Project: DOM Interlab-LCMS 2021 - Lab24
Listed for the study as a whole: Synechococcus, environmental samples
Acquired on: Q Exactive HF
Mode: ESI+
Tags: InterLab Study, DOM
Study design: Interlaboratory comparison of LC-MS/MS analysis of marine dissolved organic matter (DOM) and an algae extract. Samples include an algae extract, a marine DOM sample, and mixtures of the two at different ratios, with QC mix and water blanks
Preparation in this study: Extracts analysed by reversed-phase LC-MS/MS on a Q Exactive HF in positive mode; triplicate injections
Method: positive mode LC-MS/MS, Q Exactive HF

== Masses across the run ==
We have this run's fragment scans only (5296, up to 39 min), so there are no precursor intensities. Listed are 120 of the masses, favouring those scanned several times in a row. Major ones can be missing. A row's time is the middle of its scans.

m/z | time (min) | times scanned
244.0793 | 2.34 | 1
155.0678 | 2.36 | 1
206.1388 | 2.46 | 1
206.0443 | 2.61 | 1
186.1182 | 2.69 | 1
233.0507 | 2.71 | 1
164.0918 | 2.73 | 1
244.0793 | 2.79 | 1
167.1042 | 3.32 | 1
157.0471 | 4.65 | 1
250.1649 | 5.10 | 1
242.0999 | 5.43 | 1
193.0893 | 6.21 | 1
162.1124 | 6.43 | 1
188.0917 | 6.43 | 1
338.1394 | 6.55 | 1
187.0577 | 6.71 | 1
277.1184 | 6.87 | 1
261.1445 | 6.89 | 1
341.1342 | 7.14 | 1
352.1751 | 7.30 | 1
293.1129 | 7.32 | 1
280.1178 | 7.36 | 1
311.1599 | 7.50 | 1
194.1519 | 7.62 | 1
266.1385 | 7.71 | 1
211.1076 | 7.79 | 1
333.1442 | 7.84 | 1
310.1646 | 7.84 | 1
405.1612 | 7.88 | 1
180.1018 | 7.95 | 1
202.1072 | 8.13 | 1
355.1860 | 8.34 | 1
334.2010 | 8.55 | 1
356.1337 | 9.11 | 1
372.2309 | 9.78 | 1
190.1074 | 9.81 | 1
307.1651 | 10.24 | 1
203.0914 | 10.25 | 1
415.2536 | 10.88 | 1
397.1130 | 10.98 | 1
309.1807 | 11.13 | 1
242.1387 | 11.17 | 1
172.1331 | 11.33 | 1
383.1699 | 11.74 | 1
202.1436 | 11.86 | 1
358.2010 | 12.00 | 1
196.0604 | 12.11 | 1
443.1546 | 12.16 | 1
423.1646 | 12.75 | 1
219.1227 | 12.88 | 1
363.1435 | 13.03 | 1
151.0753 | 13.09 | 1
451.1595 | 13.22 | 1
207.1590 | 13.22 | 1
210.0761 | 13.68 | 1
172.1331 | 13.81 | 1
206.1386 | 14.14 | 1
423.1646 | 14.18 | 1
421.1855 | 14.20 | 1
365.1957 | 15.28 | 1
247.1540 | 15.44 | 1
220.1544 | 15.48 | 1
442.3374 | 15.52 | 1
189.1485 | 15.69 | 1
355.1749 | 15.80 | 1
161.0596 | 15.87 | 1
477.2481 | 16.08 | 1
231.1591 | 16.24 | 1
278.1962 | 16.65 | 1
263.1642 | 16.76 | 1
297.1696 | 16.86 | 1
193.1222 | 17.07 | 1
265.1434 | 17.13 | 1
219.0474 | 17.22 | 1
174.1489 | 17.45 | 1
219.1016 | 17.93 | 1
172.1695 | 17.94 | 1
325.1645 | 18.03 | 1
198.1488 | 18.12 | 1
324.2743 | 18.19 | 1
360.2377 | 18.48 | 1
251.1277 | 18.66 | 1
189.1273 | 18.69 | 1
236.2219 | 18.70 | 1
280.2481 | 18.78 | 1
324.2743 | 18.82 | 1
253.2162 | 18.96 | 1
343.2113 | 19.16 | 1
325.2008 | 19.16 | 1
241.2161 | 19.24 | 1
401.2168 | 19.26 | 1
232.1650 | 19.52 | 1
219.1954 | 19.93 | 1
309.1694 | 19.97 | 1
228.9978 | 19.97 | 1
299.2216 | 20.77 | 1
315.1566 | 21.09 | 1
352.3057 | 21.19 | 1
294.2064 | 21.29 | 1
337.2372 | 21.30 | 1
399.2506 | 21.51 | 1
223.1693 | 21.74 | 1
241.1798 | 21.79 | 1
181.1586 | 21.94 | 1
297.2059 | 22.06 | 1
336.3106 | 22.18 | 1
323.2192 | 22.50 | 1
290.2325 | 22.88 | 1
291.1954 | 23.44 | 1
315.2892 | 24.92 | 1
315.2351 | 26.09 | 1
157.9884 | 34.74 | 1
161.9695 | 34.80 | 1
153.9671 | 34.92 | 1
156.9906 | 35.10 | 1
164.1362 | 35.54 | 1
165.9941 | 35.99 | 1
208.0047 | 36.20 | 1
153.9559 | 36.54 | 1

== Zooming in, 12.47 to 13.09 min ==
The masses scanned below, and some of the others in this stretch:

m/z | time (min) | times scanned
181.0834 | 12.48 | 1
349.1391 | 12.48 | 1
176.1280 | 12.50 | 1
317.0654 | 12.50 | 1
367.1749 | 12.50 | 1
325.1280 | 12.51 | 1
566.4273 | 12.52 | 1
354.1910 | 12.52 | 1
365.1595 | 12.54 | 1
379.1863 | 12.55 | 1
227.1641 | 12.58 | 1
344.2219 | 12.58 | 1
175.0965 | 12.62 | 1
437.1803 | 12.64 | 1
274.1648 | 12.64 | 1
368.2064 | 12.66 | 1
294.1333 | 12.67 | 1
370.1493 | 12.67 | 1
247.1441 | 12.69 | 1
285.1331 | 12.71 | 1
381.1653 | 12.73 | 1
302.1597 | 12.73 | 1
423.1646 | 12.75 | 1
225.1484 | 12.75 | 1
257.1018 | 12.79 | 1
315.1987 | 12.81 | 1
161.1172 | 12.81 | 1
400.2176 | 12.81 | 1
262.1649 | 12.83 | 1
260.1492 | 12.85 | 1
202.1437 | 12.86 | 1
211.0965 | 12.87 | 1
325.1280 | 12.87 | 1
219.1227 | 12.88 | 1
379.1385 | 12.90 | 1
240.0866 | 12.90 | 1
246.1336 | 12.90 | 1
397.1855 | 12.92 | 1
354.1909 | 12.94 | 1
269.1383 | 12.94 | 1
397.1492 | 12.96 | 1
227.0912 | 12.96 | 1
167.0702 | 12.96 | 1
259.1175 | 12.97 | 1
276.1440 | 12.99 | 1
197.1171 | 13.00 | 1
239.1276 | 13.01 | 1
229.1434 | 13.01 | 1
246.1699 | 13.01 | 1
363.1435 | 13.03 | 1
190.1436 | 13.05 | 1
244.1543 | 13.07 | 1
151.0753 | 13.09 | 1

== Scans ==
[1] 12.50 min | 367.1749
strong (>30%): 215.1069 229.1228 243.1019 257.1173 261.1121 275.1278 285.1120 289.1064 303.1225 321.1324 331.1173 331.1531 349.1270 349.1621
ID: Likely formula C19H26O7 ([M+H]+, ion C19H27O7+).
Peak formulas, by exact mass: 321.1324: C17H21O6+ (C2H6O lost) | 303.1225: C17H19O5+ | 289.1064: C16H17O5+ | 285.1120: C17H17O4+ | 275.1278: C16H19O4+ (C3H8O3 lost) | 261.1121: C15H17O4+ | 257.1173: C16H17O3+ | 229.1228: C15H17O2+ | 215.1069: C14H15O2+

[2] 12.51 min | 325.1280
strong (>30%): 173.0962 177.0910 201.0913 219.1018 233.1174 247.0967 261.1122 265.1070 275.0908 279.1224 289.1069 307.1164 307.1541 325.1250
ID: Losses from the precursor: 2 H2O to 289.1069, CH2O2 to 279.1224, C2H4O2 to 265.1070, CH2O2 + H2O to 261.1122.

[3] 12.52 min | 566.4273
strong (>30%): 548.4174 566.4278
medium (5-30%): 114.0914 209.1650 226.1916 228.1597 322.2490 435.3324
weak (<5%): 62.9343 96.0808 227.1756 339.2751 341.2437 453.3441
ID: [M+H]+ of C30H55N5O5; best candidate, uncertain: O=C1CCCCCNC(=O)CCCCCNC(=O)CCCCCNC(=O)CCCCCNC(=O)CCCCCN1.
Peak formulas, by exact mass: 566.4278: C30H56N5O5+ precursor | 548.4174: C30H54N5O4+ (H2O lost) | 453.3441: C24H45N4O4+ | 435.3324: C24H43N4O3+ | 341.2437: C18H33N2O4+ | 339.2751: C18H35N4O2+ | 322.2490: C18H32N3O2+ | 228.1597: C12H22NO3+ | 227.1756: C12H23N2O2+ | 226.1916: C12H24N3O+ | 209.1650: C12H21N2O+ | 114.0914: C6H12NO+ | 96.0808: C6H10N+
Structure candidates for C30H55N5O5 [M+H]+, most likely first: 0.57 O=C1CCCCCNC(=O)CCCCCNC(=O)CCCCCNC(=O)CCCCCNC(=O)CCCCCN1 | 0.43 something else

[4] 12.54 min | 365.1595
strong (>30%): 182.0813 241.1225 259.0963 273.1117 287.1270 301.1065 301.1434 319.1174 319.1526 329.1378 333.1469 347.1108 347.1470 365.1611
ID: Likely formula C19H24O7 ([M+H]+, ion C19H25O7+).
Peak formulas, by exact mass: 365.1611: C19H25O7+ precursor | 329.1378: C19H21O5+ (2 H2O lost) | 319.1174: C17H19O6+ (C2H6O lost) | 301.1434: C18H21O4+ (CH2O2 + H2O lost) | 301.1065: C17H17O5+ | 287.1270: C17H19O4+ (C2H6O3 lost) | 273.1117: C16H17O4+ (C3H8O3 lost) | 259.0963: C15H15O4+ | 241.1225: C16H17O2+

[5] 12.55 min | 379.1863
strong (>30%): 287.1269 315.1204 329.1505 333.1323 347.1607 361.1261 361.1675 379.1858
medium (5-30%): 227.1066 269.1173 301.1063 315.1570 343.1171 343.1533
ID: Losses from the precursor: CH4O to 347.1607.

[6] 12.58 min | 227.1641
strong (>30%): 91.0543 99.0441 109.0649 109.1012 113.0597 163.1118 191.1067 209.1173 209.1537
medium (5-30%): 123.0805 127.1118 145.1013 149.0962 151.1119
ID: Likely formula C13H22O3 ([M+H]+, ion C13H23O3+).
Peak formulas, by exact mass: 209.1537: C13H21O2+ (H2O lost) | 163.1118: C11H15O+ | 151.1119: C10H15O+ (C3H8O2 lost) | 149.0962: C10H13O+ | 145.1013: C11H13+ | 127.1118: C8H15O+ | 123.0805: C8H11O+ | 113.0597: C6H9O2+ | 109.1012: C8H13+ | 109.0649: C7H9O+ | 99.0441: C5H7O2+ | 91.0543: C7H7+

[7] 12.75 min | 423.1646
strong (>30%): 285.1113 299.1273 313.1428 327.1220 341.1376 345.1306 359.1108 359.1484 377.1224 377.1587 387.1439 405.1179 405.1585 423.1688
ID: Losses from the precursor: 2 H2O to 387.1439, CH2O2 to 377.1587, C2H6O to 377.1224, CH2O2 + H2O to 359.1484.

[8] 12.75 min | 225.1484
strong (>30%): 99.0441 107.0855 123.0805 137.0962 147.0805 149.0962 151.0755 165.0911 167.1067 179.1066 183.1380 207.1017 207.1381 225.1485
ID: Likely formula C13H20O3 ([M+H]+, ion C13H21O3+).
Peak formulas, by exact mass: 225.1485: C13H21O3+ precursor | 207.1381: C13H19O2+ (H2O lost) | 183.1380: C11H19O2+ (C2H2O lost) | 179.1066: C11H15O2+ (C2H6O lost) | 167.1067: C10H15O2+ (C3H6O lost) | 165.0911: C10H13O2+ (C3H8O lost) | 151.0755: C9H11O2+ (C4H10O lost) | 149.0962: C10H13O+ (C3H8O2 lost) | 147.0805: C10H11O+ | 137.0962: C9H13O+ (C4H8O2 lost) | 123.0805: C8H11O+ | 107.0855: C8H11+ | 99.0441: C5H7O2+

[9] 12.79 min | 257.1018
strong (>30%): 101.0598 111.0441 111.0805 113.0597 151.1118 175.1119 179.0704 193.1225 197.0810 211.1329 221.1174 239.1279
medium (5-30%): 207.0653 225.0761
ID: The ion is C12H17O6+.
Peak formulas, by exact mass: 225.0761: C11H13O5+ (CH4O lost) | 207.0653: C11H11O4+ | 197.0810: C10H13O4+ (C2H4O2 lost) | 179.0704: C10H11O3+ (C2H6O3 lost) | 151.1118: C10H15O+ | 113.0597: C6H9O2+ | 111.0805: C7H11O+ | 111.0441: C6H7O2+ | 101.0598: C5H9O2+

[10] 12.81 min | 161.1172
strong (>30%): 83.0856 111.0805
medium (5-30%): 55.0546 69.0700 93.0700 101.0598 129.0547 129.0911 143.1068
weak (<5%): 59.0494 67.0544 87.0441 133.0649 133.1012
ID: Level 3: related to the [M+H-H2O]+ ion of Suberic acid, O=C(O)CCCCCCC(=O)O, with +H4 (+4.0313 Da). (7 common, 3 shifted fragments) That gives C8H17O3+. The formula is firmer than the structure.
Peak formulas, by exact mass: 143.1068: C8H15O2+ (H2O lost) | 111.0805: C7H11O+ | 93.0700: C7H9+ | 83.0856: C6H11+ (C2H6O3 lost) | 69.0700: C5H9+ (C3H8O3 lost) | 67.0544: C5H7+ | 59.0494: C3H7O+ | 55.0546: C4H7+

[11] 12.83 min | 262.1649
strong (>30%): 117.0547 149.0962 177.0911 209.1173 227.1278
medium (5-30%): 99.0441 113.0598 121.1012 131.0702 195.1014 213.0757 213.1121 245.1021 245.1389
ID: Likely formula C12H20O5 ([M+NH4]+, ion C12H24NO5+).
Peak formulas, by exact mass: 245.1389: C12H21O5+ (NH3 lost) | 227.1278: C12H19O4+ (H2O + NH3 lost) | 213.1121: C11H17O4+ | 209.1173: C12H17O3+ (2 H2O + NH3 lost) | 195.1014: C11H15O3+ | 177.0911: C11H13O2+ | 149.0962: C10H13O+ | 131.0702: C6H11O3+ | 121.1012: C9H13+ | 117.0547: C5H9O3+ | 113.0598: C6H9O2+ | 99.0441: C5H7O2+

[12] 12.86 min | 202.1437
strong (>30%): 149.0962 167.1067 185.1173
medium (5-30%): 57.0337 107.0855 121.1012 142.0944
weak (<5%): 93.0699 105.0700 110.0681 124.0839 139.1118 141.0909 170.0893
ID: Likely formula C10H16O3 ([M+NH4]+, ion C10H20NO3+).
Peak formulas, by exact mass: 185.1173: C10H17O3+ (NH3 lost) | 167.1067: C10H15O2+ (H2O + NH3 lost) | 149.0962: C10H13O+ (2 H2O + NH3 lost) | 121.1012: C9H13+ | 107.0855: C8H11+ | 93.0699: C7H9+ | 57.0337: C3H5O+
Structure candidates for C10H16O3 [M+NH4]+, most likely first: 0.17 CC(=O)CCCCC1CCC(=O)O1 (in silico) | 0.03 CC(=O)CCC1CC(=O)OC1(C)C | 0.03 6,6-dimethyl-5-(2-oxopropyl)oxan-2-one, CC(=O)CC1CCC(=O)OC1(C)C | 0.77 something else

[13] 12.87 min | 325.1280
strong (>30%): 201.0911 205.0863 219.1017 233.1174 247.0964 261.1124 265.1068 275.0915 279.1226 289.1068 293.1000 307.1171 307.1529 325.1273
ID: Likely formula C16H20O7 ([M+H]+, ion C16H21O7+).
Peak formulas, by exact mass: 325.1273: C16H21O7+ precursor | 307.1171: C16H19O6+ (H2O lost) | 289.1068: C16H17O5+ (2 H2O lost) | 279.1226: C15H19O5+ (CH2O2 lost) | 275.0915: C15H15O5+ | 265.1068: C14H17O5+ (C2H4O2 lost) | 261.1124: C15H17O4+ (CH2O2 + H2O lost) | 247.0964: C14H15O4+ (C2H6O3 lost) | 233.1174: C14H17O3+ (C2H4O4 lost) | 219.1017: C13H15O3+ | 205.0863: C12H13O3+ | 201.0911: C13H13O2+

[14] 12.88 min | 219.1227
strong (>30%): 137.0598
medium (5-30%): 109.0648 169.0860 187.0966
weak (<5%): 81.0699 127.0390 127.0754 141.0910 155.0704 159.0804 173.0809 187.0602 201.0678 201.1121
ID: Likely formula C10H18O5 ([M+H]+, ion C10H19O5+).
Peak formulas, by exact mass: 187.0966: C9H15O4+ (CH4O lost) | 169.0860: C9H13O3+ | 141.0910: C8H13O2+ (C2H6O3 lost) | 137.0598: C8H9O2+ | 109.0648: C7H9O+ | 81.0699: C6H9+

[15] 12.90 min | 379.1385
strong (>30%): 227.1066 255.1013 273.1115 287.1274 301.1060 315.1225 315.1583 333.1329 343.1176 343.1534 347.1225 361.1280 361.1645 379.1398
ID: The ion is C19H23O8+.
Peak formulas, by exact mass: 379.1398: C19H23O8+ precursor | 361.1280: C19H21O7+ (H2O lost) | 343.1176: C19H19O6+ (2 H2O lost) | 333.1329: C18H21O6+ (CH2O2 lost) | 315.1225: C18H19O5+ (CH2O2 + H2O lost) | 287.1274: C17H19O4+ (C2H4O4 lost) | 273.1115: C16H17O4+ | 255.1013: C16H15O3+ | 227.1066: C15H15O2+

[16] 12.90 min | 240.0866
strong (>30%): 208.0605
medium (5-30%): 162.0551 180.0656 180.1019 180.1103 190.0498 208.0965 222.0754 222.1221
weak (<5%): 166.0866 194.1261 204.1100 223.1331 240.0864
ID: Likely formula C11H13NO5 ([M+H]+, ion C11H14NO5+).
Peak formulas, by exact mass: 240.0864: C11H14NO5+ precursor | 222.0754: C11H12NO4+ (H2O lost) | 208.0605: C10H10NO4+ (CH4O lost) | 190.0498: C10H8NO3+ | 180.0656: C9H10NO3+ (C2H4O2 lost) | 162.0551: C9H8NO2+ (C2H6O3 lost)

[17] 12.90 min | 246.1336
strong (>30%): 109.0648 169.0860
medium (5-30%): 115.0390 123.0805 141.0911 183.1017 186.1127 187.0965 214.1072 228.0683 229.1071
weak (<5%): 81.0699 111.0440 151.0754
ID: The ion is C11H20NO5+.
Peak formulas, by exact mass: 229.1071: C11H17O5+ (NH3 lost) | 214.1072: C10H16NO4+ (CH4O lost) | 187.0965: C9H15O4+ (C2H5NO lost) | 186.1127: C9H16NO3+ (C2H4O2 lost) | 183.1017: C10H15O3+ (CH5NO2 lost) | 169.0860: C9H13O3+ (C2H7NO2 lost) | 151.0754: C9H11O2+ | 141.0911: C8H13O2+ | 123.0805: C8H11O+ | 115.0390: C5H7O3+ | 109.0648: C7H9O+ | 81.0699: C6H9+

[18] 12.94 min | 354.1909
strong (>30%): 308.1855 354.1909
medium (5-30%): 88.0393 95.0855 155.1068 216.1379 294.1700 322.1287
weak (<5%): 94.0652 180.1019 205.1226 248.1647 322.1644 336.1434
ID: The ion is C18H28NO6+. Class: Carboxylic acids and derivatives.
Peak formulas, by exact mass: 354.1909: C18H28NO6+ precursor | 322.1644: C17H24NO5+ (CH4O lost) | 308.1855: C17H26NO4+ (CH2O2 lost) | 294.1700: C16H24NO4+ (C2H4O2 lost) | 248.1647: C15H22NO2+ | 216.1379: C14H18NO+ | 205.1226: C13H17O2+ | 180.1019: C10H14NO2+ | 155.1068: C9H15O2+ | 95.0855: C7H11+ | 94.0652: C6H8N+ | 88.0393: C3H6NO2+

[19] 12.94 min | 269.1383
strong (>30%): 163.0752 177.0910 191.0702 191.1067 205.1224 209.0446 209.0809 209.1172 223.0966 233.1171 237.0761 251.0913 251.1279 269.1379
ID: The ion is C14H21O5+.
Peak formulas, by exact mass: 269.1379: C14H21O5+ precursor | 251.1279: C14H19O4+ (H2O lost) | 233.1171: C14H17O3+ (2 H2O lost) | 223.0966: C12H15O4+ (C2H6O lost) | 209.1172: C12H17O3+ (C2H4O2 lost) | 209.0809: C11H13O4+ (C3H8O lost) | 205.1224: C13H17O2+ (CH2O2 + H2O lost) | 191.1067: C12H15O2+ (C2H6O3 lost) | 191.0702: C11H11O3+ | 177.0910: C11H13O2+ (C3H8O3 lost) | 163.0752: C10H11O2+

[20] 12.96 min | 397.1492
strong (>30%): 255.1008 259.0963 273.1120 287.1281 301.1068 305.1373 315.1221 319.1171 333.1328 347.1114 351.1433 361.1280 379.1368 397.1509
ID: Likely formula C19H24O9 ([M+H]+, ion C19H25O9+).
Peak formulas, by exact mass: 397.1509: C19H25O9+ precursor | 361.1280: C19H21O7+ (2 H2O lost) | 351.1433: C18H23O7+ (CH2O2 lost) | 333.1328: C18H21O6+ (CH2O2 + H2O lost) | 319.1171: C17H19O6+ (C2H6O3 lost) | 315.1221: C18H19O5+ | 301.1068: C17H17O5+ | 287.1281: C17H19O4+ | 273.1120: C16H17O4+ | 259.0963: C15H15O4+ | 255.1008: C16H15O3+

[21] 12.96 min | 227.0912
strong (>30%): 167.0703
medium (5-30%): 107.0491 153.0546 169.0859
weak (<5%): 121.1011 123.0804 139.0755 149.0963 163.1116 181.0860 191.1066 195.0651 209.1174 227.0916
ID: The ion is C11H15O5+.
Peak formulas, by exact mass: 227.0916: C11H15O5+ precursor | 169.0859: C9H13O3+ (C2H2O2 lost) | 167.0703: C9H11O3+ (C2H4O2 lost) | 153.0546: C8H9O3+ (C3H6O2 lost) | 107.0491: C7H7O+

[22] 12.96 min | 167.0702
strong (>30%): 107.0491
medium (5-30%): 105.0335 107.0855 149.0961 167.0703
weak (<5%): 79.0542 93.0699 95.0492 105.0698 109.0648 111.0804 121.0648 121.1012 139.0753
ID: The ion is C9H11O3+.
Peak formulas, by exact mass: 167.0703: C9H11O3+ precursor | 139.0753: C8H11O2+ (CO lost) | 107.0491: C7H7O+ (C2H4O2 lost) | 105.0335: C7H5O+ (C2H6O2 lost)

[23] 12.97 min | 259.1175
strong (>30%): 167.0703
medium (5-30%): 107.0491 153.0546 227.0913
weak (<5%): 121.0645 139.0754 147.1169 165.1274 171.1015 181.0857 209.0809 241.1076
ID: Likely formula C12H18O6 ([M+H]+, ion C12H19O6+).
Peak formulas, by exact mass: 227.0913: C11H15O5+ (CH4O lost) | 167.0703: C9H11O3+ (C3H8O3 lost) | 153.0546: C8H9O3+ | 107.0491: C7H7O+

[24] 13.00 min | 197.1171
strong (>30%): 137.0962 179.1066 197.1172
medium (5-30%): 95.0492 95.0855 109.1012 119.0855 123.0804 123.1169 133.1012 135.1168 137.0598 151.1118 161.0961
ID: Likely formula C11H16O3 ([M+H]+, ion C11H17O3+).
Peak formulas, by exact mass: 197.1172: C11H17O3+ precursor | 179.1066: C11H15O2+ (H2O lost) | 161.0961: C11H13O+ (2 H2O lost) | 151.1118: C10H15O+ (CH2O2 lost) | 137.0962: C9H13O+ (C2H4O2 lost) | 137.0598: C8H9O2+ (C3H8O lost) | 135.1168: C10H15+ (CH2O3 lost) | 133.1012: C10H13+ (CH2O2 + H2O lost) | 123.1169: C9H15+ (C2H2O3 lost) | 123.0804: C8H11O+ (C3H6O2 lost) | 119.0855: C9H11+ (C2H6O3 lost) | 109.1012: C8H13+ (C3H4O3 lost) | 95.0855: C7H11+ | 95.0492: C6H7O+
Structure candidates for C11H16O3 [M+H]+, most likely first: 0.24 Loliolide, CC1(C)CC(O)CC2(C)OC(=O)C=C12 | 0.76 something else

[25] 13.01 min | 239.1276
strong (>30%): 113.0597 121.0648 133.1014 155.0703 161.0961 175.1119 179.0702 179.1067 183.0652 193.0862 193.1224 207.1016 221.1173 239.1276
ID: The ion is C13H19O4+.
Peak formulas, by exact mass: 239.1276: C13H19O4+ precursor | 221.1173: C13H17O3+ (H2O lost) | 207.1016: C12H15O3+ (CH4O lost) | 193.1224: C12H17O2+ (CH2O2 lost) | 193.0862: C11H13O3+ (C2H6O lost) | 183.0652: C9H11O4+ (C4H8 lost) | 179.1067: C11H15O2+ (C2H4O2 lost) | 179.0702: C10H11O3+ (C3H8O lost) | 175.1119: C12H15O+ (CH2O2 + H2O lost) | 161.0961: C11H13O+ (C2H6O3 lost) | 155.0703: C8H11O3+ (C5H8O lost) | 133.1014: C10H13+ | 121.0648: C8H9O+ | 113.0597: C6H9O2+

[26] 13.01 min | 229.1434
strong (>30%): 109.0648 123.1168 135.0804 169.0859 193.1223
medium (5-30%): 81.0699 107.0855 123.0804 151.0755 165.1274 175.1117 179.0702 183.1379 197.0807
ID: The ion is C12H21O4+.
Peak formulas, by exact mass: 193.1223: C12H17O2+ (2 H2O lost) | 183.1379: C11H19O2+ (CH2O2 lost) | 175.1117: C12H15O+ (3 H2O lost) | 169.0859: C9H13O3+ (C3H8O lost) | 165.1274: C11H17O+ (CH2O2 + H2O lost) | 151.0755: C9H11O2+ | 135.0804: C9H11O+ | 123.1168: C9H15+ | 123.0804: C8H11O+ | 109.0648: C7H9O+ | 107.0855: C8H11+ | 81.0699: C6H9+

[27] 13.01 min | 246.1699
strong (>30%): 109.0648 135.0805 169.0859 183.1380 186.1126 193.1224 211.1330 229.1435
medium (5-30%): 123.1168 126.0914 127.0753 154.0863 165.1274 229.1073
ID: The ion is C12H24NO4+.
Peak formulas, by exact mass: 229.1435: C12H21O4+ (NH3 lost) | 211.1330: C12H19O3+ (H2O + NH3 lost) | 193.1224: C12H17O2+ (2 H2O + NH3 lost) | 186.1126: C9H16NO3+ (C3H8O lost) | 183.1380: C11H19O2+ (CH5NO2 lost) | 169.0859: C9H13O3+ | 165.1274: C11H17O+ | 135.0805: C9H11O+ | 127.0753: C7H11O2+ | 123.1168: C9H15+ | 109.0648: C7H9O+

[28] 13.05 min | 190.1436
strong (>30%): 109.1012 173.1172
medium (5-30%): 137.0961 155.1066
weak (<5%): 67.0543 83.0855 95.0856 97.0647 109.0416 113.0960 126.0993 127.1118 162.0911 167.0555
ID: The ion is C9H20NO3+.
Peak formulas, by exact mass: 173.1172: C9H17O3+ (NH3 lost) | 155.1066: C9H15O2+ (H2O + NH3 lost) | 137.0961: C9H13O+ (2 H2O + NH3 lost) | 127.1118: C8H15O+ (CH5NO2 lost) | 109.1012: C8H13+

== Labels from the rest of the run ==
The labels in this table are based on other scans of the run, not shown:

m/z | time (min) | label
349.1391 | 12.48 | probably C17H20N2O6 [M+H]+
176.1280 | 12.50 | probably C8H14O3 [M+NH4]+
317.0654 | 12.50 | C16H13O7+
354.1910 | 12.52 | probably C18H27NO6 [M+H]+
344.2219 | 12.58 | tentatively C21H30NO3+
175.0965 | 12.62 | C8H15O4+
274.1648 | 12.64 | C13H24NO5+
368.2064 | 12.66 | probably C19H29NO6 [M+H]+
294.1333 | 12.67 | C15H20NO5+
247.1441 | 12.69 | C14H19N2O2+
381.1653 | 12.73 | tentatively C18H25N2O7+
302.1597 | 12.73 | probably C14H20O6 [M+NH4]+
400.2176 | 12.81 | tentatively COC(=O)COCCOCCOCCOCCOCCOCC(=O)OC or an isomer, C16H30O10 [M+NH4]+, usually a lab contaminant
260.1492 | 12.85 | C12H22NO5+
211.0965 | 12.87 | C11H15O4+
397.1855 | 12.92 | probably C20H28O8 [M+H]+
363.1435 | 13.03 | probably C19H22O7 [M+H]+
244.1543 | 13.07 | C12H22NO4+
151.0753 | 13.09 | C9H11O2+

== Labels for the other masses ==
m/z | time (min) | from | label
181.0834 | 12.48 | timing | probably [M+Na]+ of the molecule that gives 176.1280 (C8H14O3)
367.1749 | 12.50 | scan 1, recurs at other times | probably C19H26O7 [M+H]+ (perhaps background, or a peak's tail)
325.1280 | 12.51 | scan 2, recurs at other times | unlabelled (perhaps background, or a peak's tail)
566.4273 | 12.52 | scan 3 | tentatively O=C1CCCCCNC(=O)CCCCCNC(=O)CCCCCNC(=O)CCCCCNC(=O)CCCCCN1, C30H55N5O5 [M+H]+, usually a lab contaminant
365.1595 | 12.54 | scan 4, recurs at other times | probably C19H24O7 [M+H]+ (perhaps background, or a peak's tail)
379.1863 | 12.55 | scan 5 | unlabelled
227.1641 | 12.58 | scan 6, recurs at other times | probably C13H22O3 [M+H]+ (perhaps background, or a peak's tail)
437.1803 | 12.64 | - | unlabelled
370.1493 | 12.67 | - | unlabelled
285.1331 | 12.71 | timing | probably [M+H]+ of the molecule that gives 302.1597 (C14H20O6)
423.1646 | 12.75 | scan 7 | unlabelled
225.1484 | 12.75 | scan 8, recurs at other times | probably C13H20O3 [M+H]+ (perhaps background, or a peak's tail)
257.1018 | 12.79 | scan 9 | C12H17O6+
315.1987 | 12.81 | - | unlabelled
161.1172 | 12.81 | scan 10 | C8H17O3+
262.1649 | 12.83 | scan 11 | probably C12H20O5 [M+NH4]+
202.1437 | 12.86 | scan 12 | probably C10H16O3 [M+NH4]+
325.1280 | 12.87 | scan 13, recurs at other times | probably C16H20O7 [M+H]+ (perhaps background, or a peak's tail)
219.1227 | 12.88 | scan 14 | probably C10H18O5 [M+H]+
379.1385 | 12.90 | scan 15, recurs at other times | C19H23O8+ (perhaps background, or a peak's tail)
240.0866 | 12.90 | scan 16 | probably C11H13NO5 [M+H]+
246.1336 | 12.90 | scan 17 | C11H20NO5+
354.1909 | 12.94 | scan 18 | C18H28NO6+
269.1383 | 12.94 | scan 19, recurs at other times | C14H21O5+ (perhaps background, or a peak's tail)
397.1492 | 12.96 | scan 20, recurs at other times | probably C19H24O9 [M+H]+ (perhaps background, or a peak's tail)
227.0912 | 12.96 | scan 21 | C11H15O5+
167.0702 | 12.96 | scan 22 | C9H11O3+
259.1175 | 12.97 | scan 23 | probably C12H18O6 [M+H]+
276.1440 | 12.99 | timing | probably [M+NH4]+ of the molecule that gives 259.1175 (C12H18O6)
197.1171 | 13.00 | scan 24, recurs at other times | probably C11H16O3 [M+H]+ (perhaps background, or a peak's tail)
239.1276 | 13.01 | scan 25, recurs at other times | C13H19O4+ (perhaps background, or a peak's tail)
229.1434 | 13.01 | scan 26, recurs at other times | C12H21O4+ (perhaps background, or a peak's tail)
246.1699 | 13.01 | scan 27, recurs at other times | C12H24NO4+ (perhaps background, or a peak's tail)
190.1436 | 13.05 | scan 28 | C9H20NO3+

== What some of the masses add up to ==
- At 12.50 min, 2 masses probably come from one molecule, C8H14O3: 176.1280 [M+NH4]+ and 181.0834 [M+Na]+.
- At 12.73 min, 2 masses probably come from one molecule, C14H20O6: 302.1597 [M+NH4]+ and 285.1331 [M+H]+.
- At 12.97 min, 2 masses probably come from one molecule, C12H18O6: 259.1175 [M+H]+ and 276.1440 [M+NH4]+.